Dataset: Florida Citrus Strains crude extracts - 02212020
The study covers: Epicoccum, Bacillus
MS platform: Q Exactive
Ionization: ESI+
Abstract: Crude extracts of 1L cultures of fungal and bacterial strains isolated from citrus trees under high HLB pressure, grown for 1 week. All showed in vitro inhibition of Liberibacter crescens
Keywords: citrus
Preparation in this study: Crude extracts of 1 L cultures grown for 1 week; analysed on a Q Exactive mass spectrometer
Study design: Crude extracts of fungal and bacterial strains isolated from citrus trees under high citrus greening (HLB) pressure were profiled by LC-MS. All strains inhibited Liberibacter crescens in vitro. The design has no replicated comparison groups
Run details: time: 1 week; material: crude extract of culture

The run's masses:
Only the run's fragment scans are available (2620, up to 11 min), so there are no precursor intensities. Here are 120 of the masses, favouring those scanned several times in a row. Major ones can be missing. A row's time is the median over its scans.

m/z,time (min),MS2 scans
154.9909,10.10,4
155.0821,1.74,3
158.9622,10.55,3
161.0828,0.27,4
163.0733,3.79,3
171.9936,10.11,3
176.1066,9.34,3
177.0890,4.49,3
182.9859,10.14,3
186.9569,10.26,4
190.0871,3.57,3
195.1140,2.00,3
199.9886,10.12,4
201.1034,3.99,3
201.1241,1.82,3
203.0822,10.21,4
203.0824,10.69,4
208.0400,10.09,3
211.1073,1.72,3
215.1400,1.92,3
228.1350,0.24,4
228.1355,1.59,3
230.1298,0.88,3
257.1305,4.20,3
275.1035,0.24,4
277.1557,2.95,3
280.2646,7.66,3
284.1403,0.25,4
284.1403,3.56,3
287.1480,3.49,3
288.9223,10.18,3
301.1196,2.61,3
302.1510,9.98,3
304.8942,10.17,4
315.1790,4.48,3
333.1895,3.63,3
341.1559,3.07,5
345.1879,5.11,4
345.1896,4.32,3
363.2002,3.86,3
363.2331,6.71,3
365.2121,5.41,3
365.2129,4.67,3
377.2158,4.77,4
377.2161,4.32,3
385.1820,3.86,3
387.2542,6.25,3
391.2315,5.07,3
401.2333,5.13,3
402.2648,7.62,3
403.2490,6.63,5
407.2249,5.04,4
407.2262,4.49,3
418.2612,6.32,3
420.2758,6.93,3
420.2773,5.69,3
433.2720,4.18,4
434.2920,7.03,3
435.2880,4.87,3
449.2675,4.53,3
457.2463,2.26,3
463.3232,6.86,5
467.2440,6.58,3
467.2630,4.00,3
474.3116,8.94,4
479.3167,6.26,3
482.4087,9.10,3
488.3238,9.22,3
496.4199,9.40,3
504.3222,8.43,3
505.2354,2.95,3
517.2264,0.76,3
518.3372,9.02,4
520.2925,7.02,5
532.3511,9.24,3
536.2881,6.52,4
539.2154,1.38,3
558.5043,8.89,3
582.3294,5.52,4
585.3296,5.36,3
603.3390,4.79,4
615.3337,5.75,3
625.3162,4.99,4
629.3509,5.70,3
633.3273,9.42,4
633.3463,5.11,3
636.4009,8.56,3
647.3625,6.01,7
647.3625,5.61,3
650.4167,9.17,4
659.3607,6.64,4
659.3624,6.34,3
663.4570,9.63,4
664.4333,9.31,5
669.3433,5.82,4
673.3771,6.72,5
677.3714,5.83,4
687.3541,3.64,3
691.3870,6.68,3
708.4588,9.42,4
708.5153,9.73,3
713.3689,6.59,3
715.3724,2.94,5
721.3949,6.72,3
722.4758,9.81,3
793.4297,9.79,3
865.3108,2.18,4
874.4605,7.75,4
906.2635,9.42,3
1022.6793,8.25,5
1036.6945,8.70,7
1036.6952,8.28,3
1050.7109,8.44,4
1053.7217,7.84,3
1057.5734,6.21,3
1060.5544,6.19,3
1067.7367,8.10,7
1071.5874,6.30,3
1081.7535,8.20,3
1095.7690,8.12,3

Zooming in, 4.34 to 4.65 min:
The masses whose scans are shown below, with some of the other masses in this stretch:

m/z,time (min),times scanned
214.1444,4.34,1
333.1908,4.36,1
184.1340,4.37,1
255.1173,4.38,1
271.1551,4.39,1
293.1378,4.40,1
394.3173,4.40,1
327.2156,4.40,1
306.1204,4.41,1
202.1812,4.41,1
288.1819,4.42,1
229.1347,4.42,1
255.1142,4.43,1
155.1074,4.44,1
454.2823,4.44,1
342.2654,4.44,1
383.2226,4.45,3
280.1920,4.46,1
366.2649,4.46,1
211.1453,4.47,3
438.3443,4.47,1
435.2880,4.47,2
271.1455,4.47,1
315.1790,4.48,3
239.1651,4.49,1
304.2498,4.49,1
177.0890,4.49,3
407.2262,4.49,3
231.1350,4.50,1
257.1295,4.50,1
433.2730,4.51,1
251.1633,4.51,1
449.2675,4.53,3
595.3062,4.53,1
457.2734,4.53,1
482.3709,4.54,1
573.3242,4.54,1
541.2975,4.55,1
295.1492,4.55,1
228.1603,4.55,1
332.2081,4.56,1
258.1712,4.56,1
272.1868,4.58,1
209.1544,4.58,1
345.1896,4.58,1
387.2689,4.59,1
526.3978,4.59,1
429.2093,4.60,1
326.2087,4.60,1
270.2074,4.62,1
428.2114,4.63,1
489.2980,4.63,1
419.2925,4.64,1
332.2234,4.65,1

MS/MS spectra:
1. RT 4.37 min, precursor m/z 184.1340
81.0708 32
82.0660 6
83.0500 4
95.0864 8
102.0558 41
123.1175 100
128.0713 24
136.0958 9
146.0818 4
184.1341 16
Likely formula C10H17NO2 ([M+H]+, ion C10H18NO2+).
Peaks: 81.0708: C6H9+ | 82.0660: C5H8N+ | 83.0500: C5H7O+ | 95.0864: C7H11+ | 102.0558: C4H8NO2+ | 123.1175: C9H15+ | 128.0713: C6H10NO2+ | 184.1341: C10H18NO2+ (precursor)

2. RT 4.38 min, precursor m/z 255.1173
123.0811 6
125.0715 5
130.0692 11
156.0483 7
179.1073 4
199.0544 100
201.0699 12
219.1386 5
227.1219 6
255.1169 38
Ion formula C12H19N2O2S+; adduct and structure open.
Peaks: 123.0811: C8H11O+ | 125.0715: C6H9N2O+ | 130.0692: C6H12NS+ | 156.0483: C7H10NOS+ | 179.1073: C11H15O2+ | 199.0544: C8H11N2O2S+ | 201.0699: C8H13N2O2S+ | 227.1219: C11H19N2OS+ | 255.1169: C12H19N2O2S+ (precursor)

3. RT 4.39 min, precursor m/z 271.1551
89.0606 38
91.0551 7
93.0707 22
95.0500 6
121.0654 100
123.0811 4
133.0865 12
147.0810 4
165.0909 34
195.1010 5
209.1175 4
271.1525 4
Likely 2-[2-[2-(2-phenoxyethoxy)ethoxy]ethoxy]ethanol, OCCOCCOCCOCCOc1ccccc1 (C14H22O5, [M+H]+). Class: Phenol ethers.
Peaks: 89.0606: C4H9O2+ (piece *CCOCCO) | 91.0551: C7H7+ | 93.0707: C7H9+ | 95.0500: C6H7O+ (piece *Oc1ccccc1) | 121.0654: C8H9O+ (piece *CCOc1ccccc1) | 123.0811: C8H11O+ (piece *CCOc1ccccc1) | 133.0865: C6H13O3+ (piece *CCOCCOCCO) | 147.0810: C10H11O+ | 165.0909: C10H13O2+ (piece *CCOCCOc1ccccc1) | 209.1175: C12H17O3+ (piece *CCOCCOCCOc1ccccc1) | 271.1525: C14H23O5+ (precursor)
Possible structures for C14H22O5 [M+H]+ (probability): 2-[2-[2-(2-phenoxyethoxy)ethoxy]ethoxy]ethanol, OCCOCCOCCOCCOc1ccccc1, p=76% | something else, p=24%

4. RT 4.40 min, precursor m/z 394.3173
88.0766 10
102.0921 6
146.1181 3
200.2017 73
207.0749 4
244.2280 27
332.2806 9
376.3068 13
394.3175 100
Likely formula C20H43NO6 ([M+H]+, ion C20H44NO6+).
Peaks: 88.0766: C4H10NO+ | 102.0921: C5H12NO+ | 146.1181: C7H16NO2+ | 200.2017: C12H26NO+ | 244.2280: C14H30NO2+ | 332.2806: C18H38NO4+ | 376.3068: C20H42NO5+ | 394.3175: C20H44NO6+ (precursor)

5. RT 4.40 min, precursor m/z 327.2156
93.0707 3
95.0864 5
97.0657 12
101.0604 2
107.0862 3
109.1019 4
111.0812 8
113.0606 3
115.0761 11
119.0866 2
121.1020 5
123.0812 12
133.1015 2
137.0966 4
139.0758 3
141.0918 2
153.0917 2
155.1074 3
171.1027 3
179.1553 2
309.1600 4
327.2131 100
Fragments with one fitting formula: 155.1074 C9H15O2+, 141.0918 C8H13O2+, 137.0966 C9H13O+, 133.1015 C10H13+, 123.0812 C8H11O+, 121.1020 C9H13+, 119.0866 C9H11+, 115.0761 C6H11O2+, 113.0606 C6H9O2+, 111.0812 C7H11O+, 109.1019 C8H13+, 107.0862 C8H11+, 101.0604 C5H9O2+, 97.0657 C6H9O+, 95.0864 C7H11+, 93.0707 C7H9+.

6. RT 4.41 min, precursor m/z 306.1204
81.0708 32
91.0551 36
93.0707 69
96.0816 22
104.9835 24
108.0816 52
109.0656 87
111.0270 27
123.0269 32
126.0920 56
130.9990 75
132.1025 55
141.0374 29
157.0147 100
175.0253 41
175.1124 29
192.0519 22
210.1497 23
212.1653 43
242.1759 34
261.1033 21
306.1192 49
Best ion formula, uncertain: C13H24NO3S2+.
Peaks: 81.0708: C6H9+ | 91.0551: C7H7+ | 93.0707: C7H9+ | 96.0816: C6H10N+ | 104.9835: C3H5S2+ | 108.0816: C7H10N+ | 109.0656: C7H9O+ | 111.0270: C6H7S+ | 123.0269: C7H7S+ | 126.0920: C7H12NO+ | 130.9990: C5H7S2+ | 132.1025: C6H14NO2+ | 141.0374: C7H9OS+ | 157.0147: C7H9S2+ | 175.0253: C7H11OS2+ | 175.1124: C12H15O+ | 192.0519: C7H14NOS2+ | 210.1497: C12H20NO2+ | 212.1653: C12H22NO2+ | 242.1759: C13H24NO3+ | 306.1192: C13H24NO3S2+ (precursor)

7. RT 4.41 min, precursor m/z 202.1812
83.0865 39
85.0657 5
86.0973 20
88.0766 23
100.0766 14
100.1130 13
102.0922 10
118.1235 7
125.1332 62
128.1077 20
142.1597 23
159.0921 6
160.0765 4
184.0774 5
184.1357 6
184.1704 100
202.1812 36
Ion formula C11H24NO2+; adduct and structure open.
Peaks: 83.0865: C6H11+ | 85.0657: C5H9O+ | 125.1332: C9H17+ | 184.1704: C11H22NO+ | 202.1812: C11H24NO2+ (precursor)

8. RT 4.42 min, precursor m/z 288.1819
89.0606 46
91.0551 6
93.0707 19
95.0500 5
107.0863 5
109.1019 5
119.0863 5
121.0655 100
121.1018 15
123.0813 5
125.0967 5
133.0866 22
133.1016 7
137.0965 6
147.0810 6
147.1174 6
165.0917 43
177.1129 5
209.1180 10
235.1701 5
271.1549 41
Appears at about the same time as scan 3, and together they fit one molecule, C14H22O5, as [M+H]+ there and [M+NH4]+ here. That would make the ion C14H26NO5+.
Peaks: 89.0606: C4H9O2+ | 91.0551: C7H7+ | 93.0707: C7H9+ | 95.0500: C6H7O+ | 107.0863: C8H11+ | 109.1019: C8H13+ | 119.0863: C9H11+ | 121.0655: C8H9O+ | 121.1018: C9H13+ | 123.0813: C8H11O+ | 125.0967: C8H13O+ | 133.0866: C6H13O3+ | 133.1016: C10H13+ | 137.0965: C9H13O+ | 147.0810: C10H11O+ | 147.1174: C11H15+ | 177.1129: C8H17O4+ | 209.1180: C12H17O3+ | 271.1549: C14H23O5+

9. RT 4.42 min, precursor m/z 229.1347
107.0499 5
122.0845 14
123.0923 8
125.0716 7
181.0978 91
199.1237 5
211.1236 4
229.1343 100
Likely formula C14H16N2O ([M+H]+, ion C14H17N2O+).

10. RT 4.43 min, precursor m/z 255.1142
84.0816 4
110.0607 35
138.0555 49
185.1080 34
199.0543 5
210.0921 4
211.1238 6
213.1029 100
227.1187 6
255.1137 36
Ion formula C15H15N2O2+; adduct and structure open.
Peaks: 84.0816: C5H10N+ | 110.0607: C6H8NO+ | 138.0555: C7H8NO2+ | 185.1080: C12H13N2+ | 210.0921: C14H12NO+ | 211.1238: C14H15N2+ | 213.1029: C13H13N2O+ | 227.1187: C14H15N2O+ | 255.1137: C15H15N2O2+ (precursor)
Possible structures for C15H14N2O2 [M+H]+ (probability): 3-[2-(1H-indol-3-yl)-2-oxoethylidene]piperidin-2-one, O=C1NCCCC1=CC(=O)c1c[nH]c2ccccc12, p=25% | something else, p=75%

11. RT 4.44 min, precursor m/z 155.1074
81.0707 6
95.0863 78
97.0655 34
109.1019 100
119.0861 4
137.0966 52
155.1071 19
Ion formula C9H15O2+; adduct and structure open. May be an in-source fragment.
Peaks: 81.0707: C6H9+ | 95.0863: C7H11+ | 97.0655: C6H9O+ | 109.1019: C8H13+ | 119.0861: C9H11+ | 137.0966: C9H13O+ | 155.1071: C9H15O2+ (precursor)

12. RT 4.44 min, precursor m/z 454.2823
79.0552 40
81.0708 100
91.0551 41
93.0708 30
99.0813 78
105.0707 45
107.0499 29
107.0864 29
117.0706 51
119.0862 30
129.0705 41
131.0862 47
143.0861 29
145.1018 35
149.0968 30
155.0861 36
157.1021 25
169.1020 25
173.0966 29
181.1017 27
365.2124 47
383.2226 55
Likely formula C24H36O7 ([M+NH4]+, ion C24H40NO7+).
Peaks: 79.0552: C6H7+ | 81.0708: C6H9+ | 91.0551: C7H7+ | 93.0708: C7H9+ | 99.0813: C6H11O+ | 105.0707: C8H9+ | 107.0499: C7H7O+ | 107.0864: C8H11+ | 117.0706: C9H9+ | 119.0862: C9H11+ | 129.0705: C10H9+ | 131.0862: C10H11+ | 143.0861: C11H11+ | 145.1018: C11H13+ | 149.0968: C10H13O+ | 155.0861: C12H11+ | 157.1021: C12H13+ | 169.1020: C13H13+ | 173.0966: C12H13O+ | 181.1017: C14H13+ | 365.2124: C24H29O3+ | 383.2226: C24H31O4+

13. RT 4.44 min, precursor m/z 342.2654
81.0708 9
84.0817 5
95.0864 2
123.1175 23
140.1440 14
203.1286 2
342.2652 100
Ion formula C19H36NO4+; adduct and structure open. Class: Fatty Acyls.
Peaks: 81.0708: C6H9+ | 84.0817: C5H10N+ | 95.0864: C7H11+ | 123.1175: C9H15+ | 140.1440: C9H18N+ | 203.1286: C10H19O4+ | 342.2652: C19H36NO4+ (precursor)

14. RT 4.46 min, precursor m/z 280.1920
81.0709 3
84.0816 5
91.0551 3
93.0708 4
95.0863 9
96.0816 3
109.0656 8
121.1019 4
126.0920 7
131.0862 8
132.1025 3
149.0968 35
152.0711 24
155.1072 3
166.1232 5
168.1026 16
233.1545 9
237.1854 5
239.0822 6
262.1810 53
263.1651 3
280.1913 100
Ion formula C16H26NO3+; adduct and structure open.
Peaks: 81.0709: C6H9+ | 84.0816: C5H10N+ | 91.0551: C7H7+ | 93.0708: C7H9+ | 95.0863: C7H11+ | 96.0816: C6H10N+ | 109.0656: C7H9O+ | 121.1019: C9H13+ | 126.0920: C7H12NO+ | 131.0862: C10H11+ | 132.1025: C6H14NO2+ | 149.0968: C10H13O+ | 152.0711: C8H10NO2+ | 155.1072: C9H15O2+ | 166.1232: C10H16NO+ | 168.1026: C9H14NO2+ | 233.1545: C15H21O2+ | 237.1854: C15H25O2+ | 262.1810: C16H24NO2+ | 263.1651: C16H23O3+ | 280.1913: C16H26NO3+ (precursor)

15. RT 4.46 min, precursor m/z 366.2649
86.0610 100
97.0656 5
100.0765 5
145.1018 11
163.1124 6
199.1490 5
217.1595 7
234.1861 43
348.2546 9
Likely formula C21H35NO4 ([M+H]+, ion C21H36NO4+).
Peaks: 86.0610: C4H8NO+ | 97.0656: C6H9O+ | 100.0765: C5H10NO+ | 145.1018: C11H13+ | 163.1124: C11H15O+ | 199.1490: C15H19+ | 217.1595: C15H21O+ | 234.1861: C15H24NO+ | 348.2546: C21H34NO3+

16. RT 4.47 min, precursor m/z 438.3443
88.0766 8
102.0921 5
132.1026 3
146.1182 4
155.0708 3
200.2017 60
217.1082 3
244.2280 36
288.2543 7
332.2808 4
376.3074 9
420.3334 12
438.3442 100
Formula only (level 4): C22H47NO7, [M+H]+.
Peaks: 88.0766: C4H10NO+ | 102.0921: C5H12NO+ | 132.1026: C6H14NO2+ | 146.1182: C7H16NO2+ | 155.0708: C8H11O3+ | 200.2017: C12H26NO+ | 217.1082: C10H17O5+ | 244.2280: C14H30NO2+ | 288.2543: C16H34NO3+ | 332.2808: C18H38NO4+ | 376.3074: C20H42NO5+ | 420.3334: C22H46NO6+ | 438.3442: C22H48NO7+ (precursor)

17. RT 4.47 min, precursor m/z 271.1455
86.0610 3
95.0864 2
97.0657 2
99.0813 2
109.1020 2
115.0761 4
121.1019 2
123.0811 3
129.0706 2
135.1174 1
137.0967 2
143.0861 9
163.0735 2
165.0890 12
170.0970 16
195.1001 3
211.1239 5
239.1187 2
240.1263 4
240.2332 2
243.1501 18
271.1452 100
Best ion formula, uncertain: C16H19N2O2+. The call may need more than this one scan.
Peaks: 86.0610: C4H8NO+ | 95.0864: C7H11+ | 97.0657: C6H9O+ | 99.0813: C6H11O+ | 109.1020: C8H13+ | 115.0761: C6H11O2+ | 121.1019: C9H13+ | 123.0811: C8H11O+ | 129.0706: C10H9+ | 135.1174: C10H15+ | 137.0967: C9H13O+ | 143.0861: C11H11+ | 170.0970: C12H12N+ | 211.1239: C14H15N2+ | 239.1187: C15H15N2O+ | 240.1263: C15H16N2O+• | 243.1501: C15H19N2O+ | 271.1452: C16H19N2O2+ (precursor)

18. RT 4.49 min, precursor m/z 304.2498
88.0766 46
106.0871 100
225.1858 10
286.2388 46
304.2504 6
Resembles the [M+H]+ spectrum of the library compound (O=C(CCCCCCCCCO)N(CCO)CCO, m/z 276.2169); the precursor differs by +C2H4. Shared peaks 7, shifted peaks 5. Formula C16H33NO4, [M+H]+. The formula is firmer than the structure.
Peaks: 88.0766: C4H10NO+ | 106.0871: C4H12NO2+ | 286.2388: C16H32NO3+ | 304.2504: C16H34NO4+ (precursor)

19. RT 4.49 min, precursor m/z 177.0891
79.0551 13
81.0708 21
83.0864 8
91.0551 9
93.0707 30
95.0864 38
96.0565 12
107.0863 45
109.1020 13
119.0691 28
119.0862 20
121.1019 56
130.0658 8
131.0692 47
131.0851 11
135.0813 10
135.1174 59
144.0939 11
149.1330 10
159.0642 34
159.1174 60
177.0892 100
Likely formula C9H14O2 ([M+Na]+, ion C9H14NaO2+). Another ion of the same compound would help confirm this.
Peaks: 79.0551: C6H7+ | 81.0708: C6H9+ | 83.0864: C6H11+ | 91.0551: C7H7+ | 93.0707: C7H9+ | 95.0864: C7H11+ | 107.0863: C8H11+ | 109.1020: C8H13+ | 119.0862: C9H11+ | 135.0813: C9H11O+ | 177.0892: C9H14NaO2+ (precursor)

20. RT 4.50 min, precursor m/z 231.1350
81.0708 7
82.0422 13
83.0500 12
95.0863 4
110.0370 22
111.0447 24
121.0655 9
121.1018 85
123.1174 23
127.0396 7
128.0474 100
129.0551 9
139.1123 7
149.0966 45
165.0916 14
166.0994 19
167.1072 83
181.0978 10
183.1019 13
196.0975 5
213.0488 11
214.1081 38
Likely formula C10H15NO4 ([M+NH4]+, ion C10H19N2O4+).
Peaks: 81.0708: C6H9+ | 83.0500: C5H7O+ | 95.0863: C7H11+ | 110.0370: C6H6O2+• | 111.0447: C6H7O2+ | 121.0655: C8H9O+ | 121.1018: C9H13+ | 123.1174: C9H15+ | 127.0396: C6H7O3+ | 129.0551: C6H9O3+ | 139.1123: C9H15O+ | 181.0978: C9H13N2O2+ | 196.0975: C10H14NO3+ | 214.1081: C10H16NO4+

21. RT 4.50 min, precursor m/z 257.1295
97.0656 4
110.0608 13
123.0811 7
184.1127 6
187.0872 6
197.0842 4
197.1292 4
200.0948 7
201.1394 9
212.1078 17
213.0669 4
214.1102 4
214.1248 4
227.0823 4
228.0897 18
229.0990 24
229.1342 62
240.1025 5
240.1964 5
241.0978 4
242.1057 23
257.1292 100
Ion formula C15H17N2O2+; adduct and structure open.
Peaks: 97.0656: C6H9O+ | 110.0608: C6H8NO+ | 123.0811: C8H11O+ | 184.1127: C13H14N+ | 187.0872: C11H11N2O+ | 200.0948: C12H12N2O+• | 201.1394: C13H17N2+ | 212.1078: C14H14NO+ | 213.0669: C12H9N2O2+ | 227.0823: C13H11N2O2+ | 228.0897: C13H12N2O2+• | 229.0990: C13H13N2O2+ | 229.1342: C14H17N2O+ | 240.1025: C15H14NO2+ | 241.0978: C14H13N2O2+ | 242.1057: C14H14N2O2+• | 257.1292: C15H17N2O2+ (precursor)

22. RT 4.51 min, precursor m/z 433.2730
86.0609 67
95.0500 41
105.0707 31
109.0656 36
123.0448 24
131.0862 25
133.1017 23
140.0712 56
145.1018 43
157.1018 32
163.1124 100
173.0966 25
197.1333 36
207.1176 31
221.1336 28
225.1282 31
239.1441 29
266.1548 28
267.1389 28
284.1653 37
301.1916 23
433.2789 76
Fragments with one fitting formula: 163.1124 C11H15O+, 157.1018 C12H13+, 145.1018 C11H13+, 140.0712 C7H10NO2+, 133.1017 C10H13+, 131.0862 C10H11+, 123.0448 C7H7O2+, 109.0656 C7H9O+, 105.0707 C8H9+, 95.0500 C6H7O+, 86.0609 C4H8NO+. Ranked ion formulas (unconfirmed): C24H37N2O5+ 0.12.

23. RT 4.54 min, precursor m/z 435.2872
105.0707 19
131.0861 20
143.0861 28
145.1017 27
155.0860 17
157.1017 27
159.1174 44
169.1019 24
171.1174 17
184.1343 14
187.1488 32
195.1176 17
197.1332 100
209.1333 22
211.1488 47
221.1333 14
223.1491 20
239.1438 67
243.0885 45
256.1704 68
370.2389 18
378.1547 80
Fragments with one fitting formula: 171.1174 C13H15+, 169.1019 C13H13+, 159.1174 C12H15+, 157.1017 C12H13+, 155.0860 C12H11+, 145.1017 C11H13+, 143.0861 C11H11+, 131.0861 C10H11+, 105.0707 C8H9+.

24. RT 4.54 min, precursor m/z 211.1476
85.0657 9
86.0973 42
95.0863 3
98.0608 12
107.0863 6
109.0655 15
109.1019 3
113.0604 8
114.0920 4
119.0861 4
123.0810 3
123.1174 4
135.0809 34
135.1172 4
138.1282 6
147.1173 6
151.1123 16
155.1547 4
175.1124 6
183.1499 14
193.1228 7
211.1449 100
Best ion formula, uncertain: C11H19N2O2+.
Peaks: 85.0657: C5H9O+ | 86.0973: C5H12N+ | 95.0863: C7H11+ | 98.0608: C5H8NO+ | 107.0863: C8H11+ | 109.0655: C7H9O+ | 109.1019: C8H13+ | 113.0604: C6H9O2+ | 114.0920: C6H12NO+ | 119.0861: C9H11+ | 123.0810: C8H11O+ | 123.1174: C9H15+ | 135.0809: C9H11O+ | 135.1172: C10H15+ | 138.1282: C9H16N+ | 151.1123: C10H15O+ | 155.1547: C9H19N2+ | 183.1499: C10H19N2O+ | 211.1449: C11H19N2O2+ (precursor)

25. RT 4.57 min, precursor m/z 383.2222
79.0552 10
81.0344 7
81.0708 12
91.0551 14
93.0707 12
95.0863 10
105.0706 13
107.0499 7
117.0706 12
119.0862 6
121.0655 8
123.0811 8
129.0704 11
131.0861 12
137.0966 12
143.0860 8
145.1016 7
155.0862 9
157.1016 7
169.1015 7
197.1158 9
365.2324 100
Ion formula C24H31O4+; adduct and structure open. This scan alone may not settle the call.
Peaks: 79.0552: C6H7+ | 81.0344: C5H5O+ | 81.0708: C6H9+ | 91.0551: C7H7+ | 93.0707: C7H9+ | 95.0863: C7H11+ | 105.0706: C8H9+ | 107.0499: C7H7O+ | 117.0706: C9H9+ | 119.0862: C9H11+ | 121.0655: C8H9O+ | 123.0811: C8H11O+ | 129.0704: C10H9+ | 131.0861: C10H11+ | 137.0966: C9H13O+ | 143.0860: C11H11+ | 145.1016: C11H13+ | 155.0862: C12H11+ | 157.1016: C12H13+ | 169.1015: C13H13+

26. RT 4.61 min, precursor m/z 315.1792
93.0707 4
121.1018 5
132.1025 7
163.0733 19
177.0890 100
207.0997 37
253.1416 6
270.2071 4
Fragments with one fitting formula: 132.1025 C6H14NO2+, 121.1018 C9H13+.

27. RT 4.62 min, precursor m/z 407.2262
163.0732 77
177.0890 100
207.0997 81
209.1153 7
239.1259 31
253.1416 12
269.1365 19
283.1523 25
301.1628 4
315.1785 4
Likely formula C15H30N6O7 ([M+H]+, ion C15H31N6O7+).
Peaks: 163.0732: C6H7N6+ | 177.0890: C7H9N6+ | 207.0997: C8H11N6O+ | 209.1153: C8H13N6O+ | 239.1259: C8H19N2O6+ | 253.1416: C9H21N2O6+ | 269.1365: C9H21N2O7+ | 283.1523: C10H23N2O7+ | 301.1628: C11H21N6O4+ | 315.1785: C12H23N6O4+
Possible structures for C15H30N6O7 [M+H]+ (probability): COCOCN(COC)c1nc(N(CO)COC)nc(N(COC)COC)n1, p=49% | something else, p=51%

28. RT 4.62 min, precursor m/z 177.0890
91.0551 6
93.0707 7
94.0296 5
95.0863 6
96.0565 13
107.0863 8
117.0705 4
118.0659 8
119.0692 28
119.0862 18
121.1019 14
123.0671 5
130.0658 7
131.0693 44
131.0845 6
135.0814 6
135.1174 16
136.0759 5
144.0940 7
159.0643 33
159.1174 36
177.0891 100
Precursor loses CH2O2 to 131.0845. Fragments with one fitting formula: 135.0814 C9H11O+, 130.0658 C9H8N+, 123.0671 C5H7N4+, 121.1019 C9H13+, 118.0659 C8H8N+, 107.0863 C8H11+, 95.0863 C7H11+, 93.0707 C7H9+.

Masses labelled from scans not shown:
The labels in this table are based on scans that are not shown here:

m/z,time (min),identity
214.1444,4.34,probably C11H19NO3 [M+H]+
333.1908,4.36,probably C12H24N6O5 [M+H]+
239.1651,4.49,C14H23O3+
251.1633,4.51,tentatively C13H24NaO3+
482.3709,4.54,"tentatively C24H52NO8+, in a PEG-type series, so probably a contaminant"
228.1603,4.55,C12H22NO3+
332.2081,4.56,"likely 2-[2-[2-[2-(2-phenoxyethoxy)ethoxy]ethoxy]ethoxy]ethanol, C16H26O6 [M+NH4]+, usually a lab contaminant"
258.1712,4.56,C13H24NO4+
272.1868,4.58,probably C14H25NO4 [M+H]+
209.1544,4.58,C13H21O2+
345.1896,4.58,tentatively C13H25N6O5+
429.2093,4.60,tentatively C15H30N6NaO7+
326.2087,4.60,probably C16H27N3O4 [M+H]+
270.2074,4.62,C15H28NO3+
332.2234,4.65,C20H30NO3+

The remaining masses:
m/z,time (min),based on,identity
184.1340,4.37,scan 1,probably C10H17NO2 [M+H]+
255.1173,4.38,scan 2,C12H19N2O2S+
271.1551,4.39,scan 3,"likely 2-[2-[2-(2-phenoxyethoxy)ethoxy]ethoxy]ethanol, C14H22O5 [M+H]+, usually a lab contaminant"
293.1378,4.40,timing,"probably [M+Na]+ of the molecule that gives 271.1551 (C14H22O5), usually a lab contaminant"
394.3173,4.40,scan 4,"probably C20H43NO6 [M+H]+, in a PEG-type series, so probably a contaminant"
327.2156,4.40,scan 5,not assigned
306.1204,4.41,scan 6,tentatively C13H24NO3S2+
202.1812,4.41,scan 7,C11H24NO2+
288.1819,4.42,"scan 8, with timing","probably [M+NH4]+ of the molecule that gives 271.1551 (C14H22O5), usually a lab contaminant"
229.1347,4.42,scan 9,probably C14H16N2O [M+H]+
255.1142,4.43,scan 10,C15H15N2O2+
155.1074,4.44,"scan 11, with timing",probably [M+H]+ of the molecule that gives 177.0890 (C9H14O2)
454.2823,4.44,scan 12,probably C24H36O7 [M+NH4]+
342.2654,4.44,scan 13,C19H36NO4+
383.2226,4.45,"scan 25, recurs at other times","probably C24H31O4+ (perhaps background, or a peak's tail)"
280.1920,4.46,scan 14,C16H26NO3+
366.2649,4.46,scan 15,probably C21H35NO4 [M+H]+
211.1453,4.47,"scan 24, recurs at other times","tentatively C11H19N2O2+ (perhaps background, or a peak's tail)"
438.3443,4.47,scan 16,"probably C22H47NO7 [M+H]+, in a PEG-type series, so probably a contaminant"
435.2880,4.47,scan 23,not assigned
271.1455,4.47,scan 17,tentatively C16H19N2O2+
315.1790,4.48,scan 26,not assigned
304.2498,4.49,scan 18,probably C16H33NO4 [M+H]+
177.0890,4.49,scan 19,probably C9H14O2 [M+Na]+
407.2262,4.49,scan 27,probably C15H30N6O7 [M+H]+
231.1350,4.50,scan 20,probably C10H15NO4 [M+NH4]+
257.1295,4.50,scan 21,C15H17N2O2+
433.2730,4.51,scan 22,not assigned
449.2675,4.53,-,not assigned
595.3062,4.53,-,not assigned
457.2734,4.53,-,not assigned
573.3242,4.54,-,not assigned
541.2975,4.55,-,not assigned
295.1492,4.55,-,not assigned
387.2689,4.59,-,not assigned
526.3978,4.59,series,"likely an ethoxylated polymer, in a series with steps of C2H4O"
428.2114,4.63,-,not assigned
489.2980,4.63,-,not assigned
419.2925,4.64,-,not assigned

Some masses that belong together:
- At 4.39 min, 3 masses probably come from one molecule, likely 2-[2-[2-(2-phenoxyethoxy)ethoxy]ethoxy]ethanol (C14H22O5), usually a lab contaminant: 271.1551 [M+H]+, 293.1378 [M+Na]+ and 288.1819 [M+NH4]+.
- At 4.49 min, 2 masses probably come from one molecule, C9H14O2: 177.0890 [M+Na]+ and 155.1074 [M+H]+.